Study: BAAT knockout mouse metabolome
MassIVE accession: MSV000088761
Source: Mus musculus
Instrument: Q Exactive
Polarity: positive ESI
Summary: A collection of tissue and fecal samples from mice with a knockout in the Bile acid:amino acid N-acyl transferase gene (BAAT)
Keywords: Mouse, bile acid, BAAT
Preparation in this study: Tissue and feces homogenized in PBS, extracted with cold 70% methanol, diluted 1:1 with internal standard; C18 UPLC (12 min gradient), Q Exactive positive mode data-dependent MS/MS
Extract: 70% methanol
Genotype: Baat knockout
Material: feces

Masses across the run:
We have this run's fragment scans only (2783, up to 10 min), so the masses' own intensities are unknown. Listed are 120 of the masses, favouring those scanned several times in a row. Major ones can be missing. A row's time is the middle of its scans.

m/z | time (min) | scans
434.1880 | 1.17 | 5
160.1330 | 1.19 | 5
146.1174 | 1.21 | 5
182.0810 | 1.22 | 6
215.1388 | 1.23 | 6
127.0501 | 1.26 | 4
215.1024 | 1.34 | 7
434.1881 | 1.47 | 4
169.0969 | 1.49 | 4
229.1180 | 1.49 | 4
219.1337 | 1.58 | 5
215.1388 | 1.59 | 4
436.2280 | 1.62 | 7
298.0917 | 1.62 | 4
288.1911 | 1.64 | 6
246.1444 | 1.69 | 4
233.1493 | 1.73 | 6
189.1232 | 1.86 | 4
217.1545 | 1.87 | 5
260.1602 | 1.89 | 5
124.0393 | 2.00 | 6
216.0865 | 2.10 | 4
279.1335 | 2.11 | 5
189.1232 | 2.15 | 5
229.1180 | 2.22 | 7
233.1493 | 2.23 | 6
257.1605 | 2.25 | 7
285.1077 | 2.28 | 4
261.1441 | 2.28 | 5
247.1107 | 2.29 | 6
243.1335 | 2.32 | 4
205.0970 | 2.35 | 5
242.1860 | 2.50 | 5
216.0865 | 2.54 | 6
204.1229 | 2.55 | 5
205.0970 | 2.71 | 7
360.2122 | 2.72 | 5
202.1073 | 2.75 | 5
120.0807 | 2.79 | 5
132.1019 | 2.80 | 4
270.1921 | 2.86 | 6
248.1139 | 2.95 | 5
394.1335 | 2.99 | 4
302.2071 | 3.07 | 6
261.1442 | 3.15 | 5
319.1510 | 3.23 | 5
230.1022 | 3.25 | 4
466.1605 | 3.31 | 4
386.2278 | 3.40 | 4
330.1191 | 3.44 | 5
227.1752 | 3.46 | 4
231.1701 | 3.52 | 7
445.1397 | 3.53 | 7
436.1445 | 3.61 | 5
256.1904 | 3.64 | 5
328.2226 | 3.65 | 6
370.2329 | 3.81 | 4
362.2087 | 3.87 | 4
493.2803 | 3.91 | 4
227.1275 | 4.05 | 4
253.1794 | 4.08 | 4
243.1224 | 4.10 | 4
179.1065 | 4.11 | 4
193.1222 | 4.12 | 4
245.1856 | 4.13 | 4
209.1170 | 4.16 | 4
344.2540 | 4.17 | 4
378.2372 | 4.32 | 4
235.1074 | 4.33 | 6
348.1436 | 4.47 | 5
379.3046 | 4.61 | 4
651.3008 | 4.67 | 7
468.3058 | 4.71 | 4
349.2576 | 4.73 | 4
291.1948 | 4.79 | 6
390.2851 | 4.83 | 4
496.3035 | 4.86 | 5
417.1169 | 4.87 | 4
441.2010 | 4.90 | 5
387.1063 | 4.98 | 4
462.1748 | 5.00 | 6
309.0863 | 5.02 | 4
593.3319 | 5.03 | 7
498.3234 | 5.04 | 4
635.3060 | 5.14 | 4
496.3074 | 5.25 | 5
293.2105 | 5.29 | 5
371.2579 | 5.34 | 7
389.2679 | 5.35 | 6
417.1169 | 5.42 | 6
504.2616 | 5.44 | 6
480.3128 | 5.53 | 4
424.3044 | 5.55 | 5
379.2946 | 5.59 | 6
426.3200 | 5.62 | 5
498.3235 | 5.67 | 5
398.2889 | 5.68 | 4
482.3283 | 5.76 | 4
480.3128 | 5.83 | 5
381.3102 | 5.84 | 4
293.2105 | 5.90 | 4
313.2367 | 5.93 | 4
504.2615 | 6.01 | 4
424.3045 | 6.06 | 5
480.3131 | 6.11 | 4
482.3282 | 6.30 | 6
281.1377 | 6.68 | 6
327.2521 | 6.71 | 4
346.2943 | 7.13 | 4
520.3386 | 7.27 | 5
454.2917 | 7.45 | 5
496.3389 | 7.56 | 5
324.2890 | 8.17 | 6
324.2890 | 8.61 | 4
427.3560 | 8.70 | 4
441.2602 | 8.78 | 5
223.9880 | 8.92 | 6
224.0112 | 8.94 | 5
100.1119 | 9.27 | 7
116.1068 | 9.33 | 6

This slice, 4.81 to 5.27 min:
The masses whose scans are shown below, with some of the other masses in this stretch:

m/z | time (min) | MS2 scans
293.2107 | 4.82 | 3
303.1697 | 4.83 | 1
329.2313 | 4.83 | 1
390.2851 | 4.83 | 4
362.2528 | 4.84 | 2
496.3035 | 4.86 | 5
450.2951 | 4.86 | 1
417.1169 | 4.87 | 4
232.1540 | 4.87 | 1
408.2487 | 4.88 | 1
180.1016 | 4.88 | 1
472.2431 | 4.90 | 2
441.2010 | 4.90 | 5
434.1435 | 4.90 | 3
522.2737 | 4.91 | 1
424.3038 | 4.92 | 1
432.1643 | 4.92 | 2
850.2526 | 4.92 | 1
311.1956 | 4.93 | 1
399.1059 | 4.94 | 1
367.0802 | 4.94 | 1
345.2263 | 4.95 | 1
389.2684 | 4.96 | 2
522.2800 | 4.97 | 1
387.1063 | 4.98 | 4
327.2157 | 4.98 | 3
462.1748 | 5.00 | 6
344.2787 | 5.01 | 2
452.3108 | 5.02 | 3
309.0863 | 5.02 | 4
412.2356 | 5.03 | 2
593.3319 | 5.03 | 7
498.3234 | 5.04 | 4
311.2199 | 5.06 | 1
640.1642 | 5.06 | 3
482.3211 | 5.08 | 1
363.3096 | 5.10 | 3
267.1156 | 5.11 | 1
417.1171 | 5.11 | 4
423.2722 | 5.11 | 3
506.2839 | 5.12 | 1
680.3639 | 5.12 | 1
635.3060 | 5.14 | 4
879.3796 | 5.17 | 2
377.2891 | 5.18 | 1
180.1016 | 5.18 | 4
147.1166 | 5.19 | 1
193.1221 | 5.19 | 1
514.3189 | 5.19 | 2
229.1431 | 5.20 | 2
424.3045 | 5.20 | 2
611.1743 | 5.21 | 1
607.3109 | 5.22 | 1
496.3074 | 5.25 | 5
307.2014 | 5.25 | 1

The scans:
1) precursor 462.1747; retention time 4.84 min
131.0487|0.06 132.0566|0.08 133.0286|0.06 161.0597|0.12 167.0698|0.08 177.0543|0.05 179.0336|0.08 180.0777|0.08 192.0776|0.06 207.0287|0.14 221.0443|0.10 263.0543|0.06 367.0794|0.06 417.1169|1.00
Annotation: Tentative composition C23H28NO9+.
Fragment ions:
- 131.0487 C9H7O+
- 133.0286 C8H5O2+
- 161.0597 C10H9O2+
- 167.0698 C9H11O3+
- 177.0543 C10H9O3+
- 179.0336 C9H7O4+
- 207.0287 C10H7O5+
- 221.0443 C11H9O5+
- 263.0543 C13H11O6+
- 367.0794 C20H15O7+
- 417.1169 C21H21O9+ loss of C2H7N

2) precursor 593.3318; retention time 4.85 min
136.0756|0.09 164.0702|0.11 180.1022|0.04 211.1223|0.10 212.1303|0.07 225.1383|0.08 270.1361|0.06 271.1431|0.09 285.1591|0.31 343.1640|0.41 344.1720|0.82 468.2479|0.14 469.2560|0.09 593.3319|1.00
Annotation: C33H45N4O6+; most likely C33H44N4O6 as [M+H]+. No structure assigned. Likely class: Tetrapyrroles and derivatives.
Fragment ions:
- 136.0756 C8H10NO+
- 164.0702 C9H10NO2+
- 180.1022 C10H14NO2+
- 211.1223 C14H15N2+
- 225.1383 C15H17N2+
- 271.1431 C16H19N2O2+
- 285.1591 C17H21N2O2+
- 343.1640 C19H23N2O4+
- 344.1720 C19H24N2O4+•
- 468.2479 C26H34N3O5+
- 593.3319 C33H45N4O6+ (precursor)
Structure candidates for C33H44N4O6 [M+H]+, most likely first:
- CCC1=C(C)C(CC2=NC(=Cc3[nH]c(CC4NC(=O)C(C)C4CC)c(C)c3CCC(=O)O)C(CCC(=O)O)=C2C)NC1=O (in silico) (17%)
- something else (83%)

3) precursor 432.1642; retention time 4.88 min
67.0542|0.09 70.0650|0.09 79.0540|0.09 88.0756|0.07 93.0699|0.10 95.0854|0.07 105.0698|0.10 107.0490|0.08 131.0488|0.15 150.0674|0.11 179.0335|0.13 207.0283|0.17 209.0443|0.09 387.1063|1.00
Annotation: Ion formula C22H26NO8+; adduct and structure open. Likely class: Coumarinolignans. A better scan would help confirm this.
Fragment ions:
- 67.0542 C5H7+
- 79.0540 C6H7+
- 93.0699 C7H9+
- 95.0854 C7H11+
- 105.0698 C8H9+
- 107.0490 C7H7O+
- 131.0488 C9H7O+
- 150.0674 C9H10O2+•
- 179.0335 C9H7O4+
- 207.0283 C10H7O5+
- 209.0443 C10H9O5+
- 387.1063 C20H19O8+ loss of C2H7N

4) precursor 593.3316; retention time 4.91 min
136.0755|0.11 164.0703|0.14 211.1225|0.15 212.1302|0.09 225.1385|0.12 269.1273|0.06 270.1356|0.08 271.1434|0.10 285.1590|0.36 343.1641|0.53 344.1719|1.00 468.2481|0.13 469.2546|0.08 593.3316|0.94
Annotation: C33H45N4O6+; most likely C33H44N4O6 as [M+H]+. No structure assigned. Likely class: Tetrapyrroles and derivatives.
Fragment ions:
- 136.0755 C8H10NO+
- 164.0703 C9H10NO2+
- 211.1225 C14H15N2+
- 225.1385 C15H17N2+
- 269.1273 C16H17N2O2+
- 271.1434 C16H19N2O2+
- 285.1590 C17H21N2O2+
- 343.1641 C19H23N2O4+
- 344.1719 C19H24N2O4+•
- 468.2481 C26H34N3O5+
- 593.3316 C33H45N4O6+ (precursor)
Structure candidates for C33H44N4O6 [M+H]+, most likely first:
- CCC1=C(C)C(CC2=NC(=Cc3[nH]c(CC4NC(=O)C(C)C4CC)c(C)c3CCC(=O)O)C(CCC(=O)O)=C2C)NC1=O (in silico) (17%)
- something else (83%)

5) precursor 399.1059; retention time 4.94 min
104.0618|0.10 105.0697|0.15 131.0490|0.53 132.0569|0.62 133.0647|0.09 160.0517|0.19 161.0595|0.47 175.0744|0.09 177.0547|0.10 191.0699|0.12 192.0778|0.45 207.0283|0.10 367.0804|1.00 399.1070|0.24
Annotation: Tentative composition C21H19O8+.
Fragment ions:
- 105.0697 C8H9+
- 131.0490 C9H7O+
- 132.0569 C9H8O+•
- 133.0647 C9H9O+
- 160.0517 C10H8O2+•
- 161.0595 C10H9O2+
- 175.0744 C11H11O2+
- 177.0547 C10H9O3+
- 191.0699 C11H11O3+
- 192.0778 C11H12O3+•
- 207.0283 C10H7O5+
- 367.0804 C20H15O7+ loss of CH4O
- 399.1070 C21H19O8+ (precursor)
Structure candidates for C21H20O9 [M+H-H2O]+, most likely first:
- Cleomiscosin C, COc1cc(C2Oc3c(OC)cc4ccc(=O)oc4c3OC2CO)cc(OC)c1O (20%)
- something else (80%)

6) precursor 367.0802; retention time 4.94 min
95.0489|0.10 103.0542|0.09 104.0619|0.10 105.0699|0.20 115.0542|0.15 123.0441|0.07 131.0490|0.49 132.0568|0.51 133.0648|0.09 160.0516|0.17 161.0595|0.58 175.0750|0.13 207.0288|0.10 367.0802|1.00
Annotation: Tentative composition C20H15O7+. Possibly formed in the source.
Fragment ions:
- 95.0489 C6H7O+
- 103.0542 C8H7+
- 104.0619 C8H8+•
- 105.0699 C8H9+
- 115.0542 C9H7+
- 123.0441 C7H7O2+
- 131.0490 C9H7O+
- 132.0568 C9H8O+•
- 133.0648 C9H9O+
- 160.0516 C10H8O2+•
- 161.0595 C10H9O2+
- 207.0288 C10H7O5+
- 367.0802 C20H15O7+ (precursor)

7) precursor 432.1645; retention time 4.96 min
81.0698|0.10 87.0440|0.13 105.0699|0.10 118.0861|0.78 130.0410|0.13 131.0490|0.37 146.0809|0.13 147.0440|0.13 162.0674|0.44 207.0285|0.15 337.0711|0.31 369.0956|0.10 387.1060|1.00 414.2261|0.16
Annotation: Tentative composition C22H26NO8+.
Fragment ions:
- 81.0698 C6H9+
- 87.0440 C4H7O2+
- 105.0699 C8H9+
- 118.0861 C5H12NO2+
- 130.0410 C9H6O+•
- 131.0490 C9H7O+
- 146.0809 C6H12NO3+
- 147.0440 C9H7O2+
- 162.0674 C10H10O2+•
- 207.0285 C10H7O5+
- 337.0711 C19H13O6+
- 369.0956 C20H17O7+
- 387.1060 C20H19O8+ loss of C2H7N

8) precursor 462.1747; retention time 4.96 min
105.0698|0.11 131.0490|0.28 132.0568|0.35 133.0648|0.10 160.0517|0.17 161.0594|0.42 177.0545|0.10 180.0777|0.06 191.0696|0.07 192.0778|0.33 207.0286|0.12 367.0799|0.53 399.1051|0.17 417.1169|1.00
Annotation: Ion formula C23H28NO9+; adduct and structure open. Likely class: Coumarinolignans.
Fragment ions:
- 105.0698 C8H9+
- 131.0490 C9H7O+
- 132.0568 C9H8O+•
- 133.0648 C9H9O+
- 160.0517 C10H8O2+•
- 161.0594 C10H9O2+
- 177.0545 C10H9O3+
- 191.0696 C11H11O3+
- 192.0778 C11H12O3+•
- 207.0286 C10H7O5+
- 367.0799 C20H15O7+
- 417.1169 C21H21O9+ loss of C2H7N

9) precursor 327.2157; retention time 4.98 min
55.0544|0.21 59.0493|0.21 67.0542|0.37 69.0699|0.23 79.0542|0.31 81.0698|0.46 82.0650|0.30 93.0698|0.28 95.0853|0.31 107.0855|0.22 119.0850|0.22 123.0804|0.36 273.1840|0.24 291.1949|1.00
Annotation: Ion formula C18H31O5+; adduct and structure open.
Fragment ions:
- 55.0544 C4H7+
- 59.0493 C3H7O+
- 67.0542 C5H7+
- 69.0699 C5H9+
- 79.0542 C6H7+
- 81.0698 C6H9+
- 93.0698 C7H9+
- 95.0853 C7H11+
- 107.0855 C8H11+
- 119.0850 C9H11+
- 123.0804 C8H11O+
- 273.1840 C18H25O2+ loss of 3 H2O
- 291.1949 C18H27O3+ loss of 2 H2O

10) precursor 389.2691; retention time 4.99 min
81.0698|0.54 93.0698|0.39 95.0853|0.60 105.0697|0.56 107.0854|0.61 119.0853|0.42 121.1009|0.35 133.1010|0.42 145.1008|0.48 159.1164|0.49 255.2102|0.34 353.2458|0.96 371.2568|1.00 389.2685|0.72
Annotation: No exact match. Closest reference: cholic acid, CC(CCC(=O)O)C1CCC2C3C(O)CC4CC(O)CCC4(C)C3CC(O)C12C ([M+H-H2O]+ 391.2843), shifted by -2.0157 (-H2). Ion formula C24H37O4+. Treat the relationship as a lead only.
Fragment ions:
- 81.0698 C6H9+
- 93.0698 C7H9+
- 95.0853 C7H11+
- 105.0697 C8H9+
- 107.0854 C8H11+
- 119.0853 C9H11+
- 121.1009 C9H13+
- 133.1010 C10H13+
- 145.1008 C11H13+
- 159.1164 C12H15+
- 353.2458 C24H33O2+ loss of 2 H2O
- 371.2568 C24H35O3+ loss of H2O
- 389.2685 C24H37O4+ (precursor)

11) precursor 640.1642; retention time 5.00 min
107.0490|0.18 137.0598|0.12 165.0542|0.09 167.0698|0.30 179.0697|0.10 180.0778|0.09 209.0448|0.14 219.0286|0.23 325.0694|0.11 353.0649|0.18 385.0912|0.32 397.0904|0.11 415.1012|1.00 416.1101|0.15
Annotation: C31H30NO14+; most likely C31H26O14 as [M+NH4]+. No structure assigned.
Fragment ions:
- 107.0490 C7H7O+
- 137.0598 C8H9O2+
- 165.0542 C9H9O3+
- 167.0698 C9H11O3+
- 179.0697 C10H11O3+
- 209.0448 C10H9O5+
- 219.0286 C11H7O5+
- 325.0694 C18H13O6+
- 353.0649 C19H13O7+
- 385.0912 C20H17O8+
- 397.0904 C21H17O8+
- 415.1012 C21H19O9+
- 416.1101 C21H20O9+•

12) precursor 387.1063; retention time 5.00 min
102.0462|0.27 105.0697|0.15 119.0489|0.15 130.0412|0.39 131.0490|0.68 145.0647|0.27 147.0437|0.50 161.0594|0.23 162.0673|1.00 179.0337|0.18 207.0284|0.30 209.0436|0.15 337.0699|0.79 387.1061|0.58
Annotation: Ion formula C20H19O8+; adduct and structure open. Likely class: Coumarinolignans.
Fragment ions:
- 102.0462 C8H6+•
- 105.0697 C8H9+
- 119.0489 C8H7O+
- 130.0412 C9H6O+•
- 131.0490 C9H7O+
- 145.0647 C10H9O+
- 147.0437 C9H7O2+
- 161.0594 C10H9O2+
- 162.0673 C10H10O2+•
- 179.0337 C9H7O4+
- 207.0284 C10H7O5+
- 209.0436 C10H9O5+
- 337.0699 C19H13O6+
- 387.1061 C20H19O8+ (precursor)

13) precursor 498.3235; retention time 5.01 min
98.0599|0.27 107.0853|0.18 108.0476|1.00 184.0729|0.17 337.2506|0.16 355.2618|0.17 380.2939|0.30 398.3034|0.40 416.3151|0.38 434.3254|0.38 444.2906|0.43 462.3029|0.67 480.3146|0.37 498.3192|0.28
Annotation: C27H48NO5S+; most likely C27H47NO5S as [M+H]+. No structure assigned. Likely class: Steroids and steroid derivatives.
Fragment ions:
- 98.0599 C5H8NO+
- 107.0853 C8H11+
- 108.0476 C3H10NOS+
- 355.2618 C24H35O2+
- 380.2939 C26H38NO+
- 398.3034 C26H40NO2+
- 416.3151 C26H42NO3+
- 434.3254 C26H44NO4+ loss of CH4OS
- 462.3029 C27H44NO3S+ loss of 2 H2O
- 480.3146 C27H46NO4S+ loss of H2O
- 498.3192 C27H48NO5S+ (precursor)
Structure candidates for C27H47NO5S [M+H]+, most likely first:
- CC(CCC(=O)NCCS(C)=O)C1CCC2C3C(O)CC4CC(O)CCC4(C)C3CC(O)C12C (19%)
- CC(CCC(=O)NCCS(C)=O)C1CCC2C3C(O)C(O)C4CC(O)CCC4(C)C3CCC12C (in silico) (11%)
- something else (70%)

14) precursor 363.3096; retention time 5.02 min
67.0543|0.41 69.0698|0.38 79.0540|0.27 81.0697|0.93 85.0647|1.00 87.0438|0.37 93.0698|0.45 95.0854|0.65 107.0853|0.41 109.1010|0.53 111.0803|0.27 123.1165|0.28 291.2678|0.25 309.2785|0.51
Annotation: C20H43O5+; most likely C20H42O5 as [M+H]+. No structure assigned.
Fragment ions:
- 67.0543 C5H7+
- 69.0698 C5H9+
- 79.0540 C6H7+
- 81.0697 C6H9+
- 85.0647 C5H9O+
- 87.0438 C4H7O2+
- 93.0698 C7H9+
- 95.0854 C7H11+
- 107.0853 C8H11+
- 109.1010 C8H13+
- 111.0803 C7H11O+
- 123.1165 C9H15+
- 291.2678 C20H35O+
- 309.2785 C20H37O2+ loss of 3 H2O

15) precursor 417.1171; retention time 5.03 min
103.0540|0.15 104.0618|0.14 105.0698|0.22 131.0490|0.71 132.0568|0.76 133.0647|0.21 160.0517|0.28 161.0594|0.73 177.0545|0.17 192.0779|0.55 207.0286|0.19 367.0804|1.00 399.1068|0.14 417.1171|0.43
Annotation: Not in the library, but it fragments like Cleomiscosin A (COc1cc(C2Oc3c(OC)cc4ccc(=O)oc4c3OC2CO)ccc1O) offset by +30.0106 = +CH2O. Formula C21H20O9, [M+H]+. The formula is firmer than the structure.
Fragment ions:
- 103.0540 C8H7+
- 105.0698 C8H9+
- 131.0490 C9H7O+
- 132.0568 C9H8O+•
- 133.0647 C9H9O+
- 160.0517 C10H8O2+•
- 161.0594 C10H9O2+
- 177.0545 C10H9O3+
- 192.0779 C11H12O3+•
- 207.0286 C10H7O5+
- 367.0804 C20H15O7+
- 399.1068 C21H19O8+ loss of H2O
- 417.1171 C21H21O9+ (precursor)

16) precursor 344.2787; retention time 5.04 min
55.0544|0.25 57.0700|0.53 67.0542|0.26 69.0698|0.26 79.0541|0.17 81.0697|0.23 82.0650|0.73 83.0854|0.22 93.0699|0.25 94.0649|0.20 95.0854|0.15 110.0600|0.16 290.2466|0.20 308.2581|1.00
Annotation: Ion formula C19H38NO4+; adduct and structure open.
Fragment ions:
- 55.0544 C4H7+
- 57.0700 C4H9+
- 67.0542 C5H7+
- 69.0698 C5H9+
- 79.0541 C6H7+
- 81.0697 C6H9+
- 82.0650 C5H8N+
- 83.0854 C6H11+
- 93.0699 C7H9+
- 94.0649 C6H8N+
- 95.0854 C7H11+
- 110.0600 C6H8NO+
- 290.2466 C19H32NO+ loss of 3 H2O
- 308.2581 C19H34NO2+ loss of 2 H2O

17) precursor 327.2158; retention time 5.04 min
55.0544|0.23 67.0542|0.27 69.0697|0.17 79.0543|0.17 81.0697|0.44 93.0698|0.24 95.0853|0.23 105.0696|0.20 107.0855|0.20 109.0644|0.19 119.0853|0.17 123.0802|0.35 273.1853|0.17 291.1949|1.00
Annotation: Ion formula C18H31O5+; adduct and structure open.
Fragment ions:
- 55.0544 C4H7+
- 67.0542 C5H7+
- 69.0697 C5H9+
- 79.0543 C6H7+
- 81.0697 C6H9+
- 93.0698 C7H9+
- 95.0853 C7H11+
- 105.0696 C8H9+
- 107.0855 C8H11+
- 109.0644 C7H9O+
- 119.0853 C9H11+
- 123.0802 C8H11O+
- 273.1853 C18H25O2+ loss of 3 H2O
- 291.1949 C18H27O3+ loss of 2 H2O

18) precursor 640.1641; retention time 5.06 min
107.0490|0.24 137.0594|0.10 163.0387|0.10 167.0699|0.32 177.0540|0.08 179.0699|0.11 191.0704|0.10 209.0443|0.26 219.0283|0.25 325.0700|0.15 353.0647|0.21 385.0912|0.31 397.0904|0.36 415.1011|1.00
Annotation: C31H30NO14+; most likely C31H26O14 as [M+NH4]+. No structure assigned.
Fragment ions:
- 107.0490 C7H7O+
- 137.0594 C8H9O2+
- 163.0387 C9H7O3+
- 167.0699 C9H11O3+
- 177.0540 C10H9O3+
- 179.0699 C10H11O3+
- 191.0704 C11H11O3+
- 209.0443 C10H9O5+
- 219.0283 C11H7O5+
- 325.0700 C18H13O6+
- 353.0647 C19H13O7+
- 385.0912 C20H17O8+
- 397.0904 C21H17O8+
- 415.1011 C21H19O9+

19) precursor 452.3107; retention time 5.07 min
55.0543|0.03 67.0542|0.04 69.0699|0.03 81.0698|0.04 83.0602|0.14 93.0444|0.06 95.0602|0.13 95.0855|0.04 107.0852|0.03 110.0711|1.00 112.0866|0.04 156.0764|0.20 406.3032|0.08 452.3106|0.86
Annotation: C24H42N3O5+; most likely C24H41N3O5 as [M+H]+. No structure assigned. Likely class: Carboxylic acids and derivatives.
Fragment ions:
- 67.0542 C5H7+
- 81.0698 C6H9+
- 83.0602 C4H7N2+
- 93.0444 C5H5N2+
- 95.0602 C5H7N2+
- 95.0855 C7H11+
- 110.0711 C5H8N3+
- 156.0764 C6H10N3O2+
- 452.3106 C24H42N3O5+ (precursor)
Structure candidates for C24H41N3O5 [M+H]+, most likely first:
- O=C(O)CCCCCCCCCCCCCCCCC(=O)NC(Cc1cnc[nH]1)C(=O)O (in silico) (9%)
- O=C(CCCCCCCC1OC1CCCCCCCCO)NC(Cc1cnc[nH]1)C(=O)O (in silico) (5%)
- something else (86%)

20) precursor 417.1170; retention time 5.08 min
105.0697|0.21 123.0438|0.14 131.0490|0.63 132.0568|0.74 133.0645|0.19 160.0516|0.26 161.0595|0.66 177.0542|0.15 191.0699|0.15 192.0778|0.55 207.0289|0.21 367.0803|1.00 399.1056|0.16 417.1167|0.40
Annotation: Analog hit: Cleomiscosin A | COc1cc(C2Oc3c(OC)cc4ccc(=O)oc4c3OC2CO)ccc1O | [M+H]+ | delta +30.0106 | +CH2O. So [M+H]+ of C21H20O9. The scaffold is a hypothesis.
Fragment ions:
- 105.0697 C8H9+
- 123.0438 C7H7O2+
- 131.0490 C9H7O+
- 132.0568 C9H8O+•
- 133.0645 C9H9O+
- 160.0516 C10H8O2+•
- 161.0595 C10H9O2+
- 177.0542 C10H9O3+
- 191.0699 C11H11O3+
- 192.0778 C11H12O3+•
- 207.0289 C10H7O5+
- 367.0803 C20H15O7+
- 399.1056 C21H19O8+ loss of H2O
- 417.1167 C21H21O9+ (precursor)

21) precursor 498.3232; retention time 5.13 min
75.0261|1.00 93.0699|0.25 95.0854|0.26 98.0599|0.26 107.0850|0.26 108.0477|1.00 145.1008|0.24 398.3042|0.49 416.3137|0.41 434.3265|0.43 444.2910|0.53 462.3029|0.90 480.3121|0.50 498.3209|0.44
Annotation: C27H48NO5S+; most likely C27H47NO5S as [M+H]+. No structure assigned. Likely class: Steroids and steroid derivatives.
Fragment ions:
- 75.0261 C3H7S+
- 93.0699 C7H9+
- 95.0854 C7H11+
- 98.0599 C5H8NO+
- 107.0850 C8H11+
- 108.0477 C3H10NOS+
- 145.1008 C11H13+
- 398.3042 C26H40NO2+
- 434.3265 C26H44NO4+ loss of CH4OS
- 444.2910 C27H42NO2S+ loss of 3 H2O
- 462.3029 C27H44NO3S+ loss of 2 H2O
- 480.3121 C27H46NO4S+ loss of H2O
- 498.3209 C27H48NO5S+ (precursor)
Structure candidates for C27H47NO5S [M+H]+, most likely first:
- CC(CCC(=O)NCCS(C)=O)C1CCC2C3C(O)CC4CC(O)CCC4(C)C3CC(O)C12C (19%)
- CC(CCC(=O)NCCS(C)=O)C1CCC2C3C(O)C(O)C4CC(O)CCC4(C)C3CCC12C (in silico) (17%)
- something else (64%)

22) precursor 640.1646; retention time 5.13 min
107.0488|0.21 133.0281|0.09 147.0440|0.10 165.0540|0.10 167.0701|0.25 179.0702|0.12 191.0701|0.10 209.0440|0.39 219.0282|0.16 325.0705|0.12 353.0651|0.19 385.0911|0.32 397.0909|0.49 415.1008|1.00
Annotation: C31H30NO14+; most likely C31H26O14 as [M+NH4]+. No structure assigned.
Fragment ions:
- 107.0488 C7H7O+
- 133.0281 C8H5O2+
- 147.0440 C9H7O2+
- 165.0540 C9H9O3+
- 167.0701 C9H11O3+
- 179.0702 C10H11O3+
- 191.0701 C11H11O3+
- 209.0440 C10H9O5+
- 219.0282 C11H7O5+
- 325.0705 C18H13O6+
- 353.0651 C19H13O7+
- 385.0911 C20H17O8+
- 397.0909 C21H17O8+
- 415.1008 C21H19O9+

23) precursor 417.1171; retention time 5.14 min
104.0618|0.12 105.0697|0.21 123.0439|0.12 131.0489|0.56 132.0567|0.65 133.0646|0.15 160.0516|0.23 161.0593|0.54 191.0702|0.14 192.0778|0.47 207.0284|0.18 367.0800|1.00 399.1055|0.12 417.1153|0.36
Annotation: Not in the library, but it fragments like Cleomiscosin A (COc1cc(C2Oc3c(OC)cc4ccc(=O)oc4c3OC2CO)ccc1O) offset by +30.0106 = +CH2O. Likely C21H20O9, observed as [M+H]+. Treat the relationship as a lead only.
Fragment ions:
- 105.0697 C8H9+
- 123.0439 C7H7O2+
- 131.0489 C9H7O+
- 132.0567 C9H8O+•
- 133.0646 C9H9O+
- 160.0516 C10H8O2+•
- 161.0593 C10H9O2+
- 191.0702 C11H11O3+
- 192.0778 C11H12O3+•
- 207.0284 C10H7O5+
- 367.0800 C20H15O7+
- 399.1055 C21H19O8+ loss of H2O
- 417.1153 C21H21O9+ (precursor)

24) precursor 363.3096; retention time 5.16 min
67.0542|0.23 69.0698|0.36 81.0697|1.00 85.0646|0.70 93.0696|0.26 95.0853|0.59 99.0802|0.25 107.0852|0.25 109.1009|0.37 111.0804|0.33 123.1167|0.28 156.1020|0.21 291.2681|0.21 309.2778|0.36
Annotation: Tentative composition C20H43O5+.
Fragment ions:
- 67.0542 C5H7+
- 69.0698 C5H9+
- 81.0697 C6H9+
- 85.0646 C5H9O+
- 93.0696 C7H9+
- 95.0853 C7H11+
- 99.0802 C6H11O+
- 107.0852 C8H11+
- 109.1009 C8H13+
- 111.0804 C7H11O+
- 123.1167 C9H15+
- 291.2681 C20H35O+
- 309.2778 C20H37O2+ loss of 3 H2O

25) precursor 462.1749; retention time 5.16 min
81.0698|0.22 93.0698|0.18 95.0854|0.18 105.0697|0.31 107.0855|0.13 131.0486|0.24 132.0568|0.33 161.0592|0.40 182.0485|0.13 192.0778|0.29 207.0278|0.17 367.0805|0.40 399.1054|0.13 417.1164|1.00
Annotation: Ion formula C23H28NO9+; adduct and structure open.
Fragment ions:
- 81.0698 C6H9+
- 93.0698 C7H9+
- 95.0854 C7H11+
- 105.0697 C8H9+
- 107.0855 C8H11+
- 131.0486 C9H7O+
- 132.0568 C9H8O+•
- 161.0592 C10H9O2+
- 192.0778 C11H12O3+•
- 207.0278 C10H7O5+
- 367.0805 C20H15O7+
- 399.1054 C21H19O8+
- 417.1164 C21H21O9+ loss of C2H7N

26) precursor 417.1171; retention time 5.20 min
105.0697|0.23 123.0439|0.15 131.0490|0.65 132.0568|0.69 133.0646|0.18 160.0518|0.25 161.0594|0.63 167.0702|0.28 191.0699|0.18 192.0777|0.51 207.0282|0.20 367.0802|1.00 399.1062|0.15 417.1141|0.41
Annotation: Level 3: related to the [M+H]+ ion of Cleomiscosin A, COc1cc(C2Oc3c(OC)cc4ccc(=O)oc4c3OC2CO)ccc1O, with +CH2O (+30.0106 Da). That gives C21H20O9 ([M+H]+). Treat the relationship as a lead only.
Fragment ions:
- 105.0697 C8H9+
- 123.0439 C7H7O2+
- 131.0490 C9H7O+
- 132.0568 C9H8O+•
- 133.0646 C9H9O+
- 160.0518 C10H8O2+•
- 161.0594 C10H9O2+
- 167.0702 C9H11O3+
- 191.0699 C11H11O3+
- 192.0777 C11H12O3+•
- 207.0282 C10H7O5+
- 367.0802 C20H15O7+
- 399.1062 C21H19O8+ loss of H2O
- 417.1141 C21H21O9+ (precursor)

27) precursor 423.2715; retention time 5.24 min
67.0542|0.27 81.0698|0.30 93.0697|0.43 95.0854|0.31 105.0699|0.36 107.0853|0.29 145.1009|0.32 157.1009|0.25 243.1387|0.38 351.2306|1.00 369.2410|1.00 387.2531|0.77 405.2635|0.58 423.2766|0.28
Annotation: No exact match. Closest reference: 3-alpha-7-beta-12-keto, CC(CCC(=O)O)C1CCC2C3C(O)CC4CC(O)CCC4(C)C3CC(=O)C12C ([M+H]+ 407.2792), shifted by +15.9949 (+O). Ion C24H39O6+, neutral C24H38O6. Reads as an extra oxygen (hydroxylated or oxidized form). The formula is firmer than the structure.
Fragment ions:
- 81.0698 C6H9+
- 93.0697 C7H9+
- 95.0854 C7H11+
- 105.0699 C8H9+
- 107.0853 C8H11+
- 145.1009 C11H13+
- 157.1009 C12H13+
- 351.2306 C24H31O2+
- 369.2410 C24H33O3+ loss of 3 H2O
- 387.2531 C24H35O4+ loss of 2 H2O
- 405.2635 C24H37O5+ loss of H2O
- 423.2766 C24H39O6+ (precursor)

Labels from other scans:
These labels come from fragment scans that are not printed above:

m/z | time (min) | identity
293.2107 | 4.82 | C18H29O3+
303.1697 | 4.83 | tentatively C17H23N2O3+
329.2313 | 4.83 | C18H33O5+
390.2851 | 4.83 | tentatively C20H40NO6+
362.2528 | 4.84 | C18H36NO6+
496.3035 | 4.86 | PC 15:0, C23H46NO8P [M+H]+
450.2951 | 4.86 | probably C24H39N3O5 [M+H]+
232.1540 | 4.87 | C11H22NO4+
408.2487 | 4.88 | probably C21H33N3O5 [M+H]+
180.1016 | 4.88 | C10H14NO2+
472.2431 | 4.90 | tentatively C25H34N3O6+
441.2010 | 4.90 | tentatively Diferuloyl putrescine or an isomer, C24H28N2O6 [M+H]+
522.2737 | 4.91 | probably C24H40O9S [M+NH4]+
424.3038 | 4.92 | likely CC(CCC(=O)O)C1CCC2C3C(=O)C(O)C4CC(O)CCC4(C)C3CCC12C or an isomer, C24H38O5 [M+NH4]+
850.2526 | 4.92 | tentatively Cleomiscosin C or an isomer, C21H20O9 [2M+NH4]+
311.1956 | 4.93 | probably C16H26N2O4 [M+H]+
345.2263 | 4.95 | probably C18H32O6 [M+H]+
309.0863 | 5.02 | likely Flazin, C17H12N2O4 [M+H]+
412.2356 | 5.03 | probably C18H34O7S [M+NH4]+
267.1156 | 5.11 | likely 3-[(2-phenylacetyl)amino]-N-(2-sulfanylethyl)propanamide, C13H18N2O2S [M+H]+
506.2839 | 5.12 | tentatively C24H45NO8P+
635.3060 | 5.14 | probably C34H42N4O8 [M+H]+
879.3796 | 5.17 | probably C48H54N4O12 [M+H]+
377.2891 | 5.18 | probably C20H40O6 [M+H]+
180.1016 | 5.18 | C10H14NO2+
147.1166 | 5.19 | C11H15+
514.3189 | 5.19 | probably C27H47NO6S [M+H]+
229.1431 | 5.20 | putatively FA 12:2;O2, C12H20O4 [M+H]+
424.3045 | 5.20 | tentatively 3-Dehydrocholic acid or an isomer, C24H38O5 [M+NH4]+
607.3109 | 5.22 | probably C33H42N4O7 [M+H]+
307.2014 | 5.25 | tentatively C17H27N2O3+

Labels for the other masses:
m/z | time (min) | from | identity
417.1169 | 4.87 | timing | probably [M+H]+ of the molecule that gives 850.2526 (tentatively Cleomiscosin C or an isomer)
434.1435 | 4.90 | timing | probably [M+NH4]+ of the molecule that gives 850.2526 (tentatively Cleomiscosin C or an isomer)
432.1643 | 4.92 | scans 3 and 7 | probably C22H26NO8+
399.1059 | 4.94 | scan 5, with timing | probably [M+H-H2O]+ of the molecule that gives 850.2526 (tentatively Cleomiscosin C or an isomer)
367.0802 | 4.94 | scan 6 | tentatively C20H15O7+
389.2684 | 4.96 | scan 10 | C24H37O4+
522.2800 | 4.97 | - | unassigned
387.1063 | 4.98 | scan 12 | C20H19O8+
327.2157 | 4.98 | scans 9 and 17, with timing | probably [M+H-H2O]+ of the molecule that gives 345.2263 (C18H32O6)
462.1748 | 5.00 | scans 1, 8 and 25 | tentatively C23H28NO9+
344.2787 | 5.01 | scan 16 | C19H38NO4+
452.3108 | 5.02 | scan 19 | probably C24H41N3O5 [M+H]+
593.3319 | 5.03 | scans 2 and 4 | probably C33H44N4O6 [M+H]+
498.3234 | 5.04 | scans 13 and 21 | probably C27H47NO5S [M+H]+
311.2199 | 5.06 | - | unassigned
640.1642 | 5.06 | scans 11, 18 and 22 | probably C31H26O14 [M+NH4]+
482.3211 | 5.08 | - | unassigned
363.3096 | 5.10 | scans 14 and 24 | probably C20H42O5 [M+H]+
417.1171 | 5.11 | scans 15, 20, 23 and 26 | probably C21H20O9 [M+H]+
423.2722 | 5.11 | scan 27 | probably C24H38O6 [M+H]+
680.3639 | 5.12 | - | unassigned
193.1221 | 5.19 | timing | probably [M+H-2H2O]+ of the molecule that gives 229.1431 (putatively FA 12:2;O2)
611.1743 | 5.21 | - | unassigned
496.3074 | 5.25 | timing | probably [M+H-H2O]+ of the molecule that gives 514.3189 (C27H47NO6S)

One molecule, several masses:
- At 4.92 min, 4 masses probably come from one molecule, tentatively Cleomiscosin C or an isomer (C21H20O9): 850.2526 [2M+NH4]+, 417.1169 [M+H]+, 434.1435 [M+NH4]+ and 399.1059 [M+H-H2O]+.
- At 4.95 min, 2 masses probably come from one molecule, C18H32O6: 345.2263 [M+H]+ and 327.2157 [M+H-H2O]+.
- At 5.19 min, 2 masses probably come from one molecule, C27H47NO6S: 514.3189 [M+H]+ and 496.3074 [M+H-H2O]+.
- At 5.20 min, 2 masses probably come from one molecule, putatively FA 12:2;O2 (C12H20O4): 229.1431 [M+H]+ and 193.1221 [M+H-2H2O]+.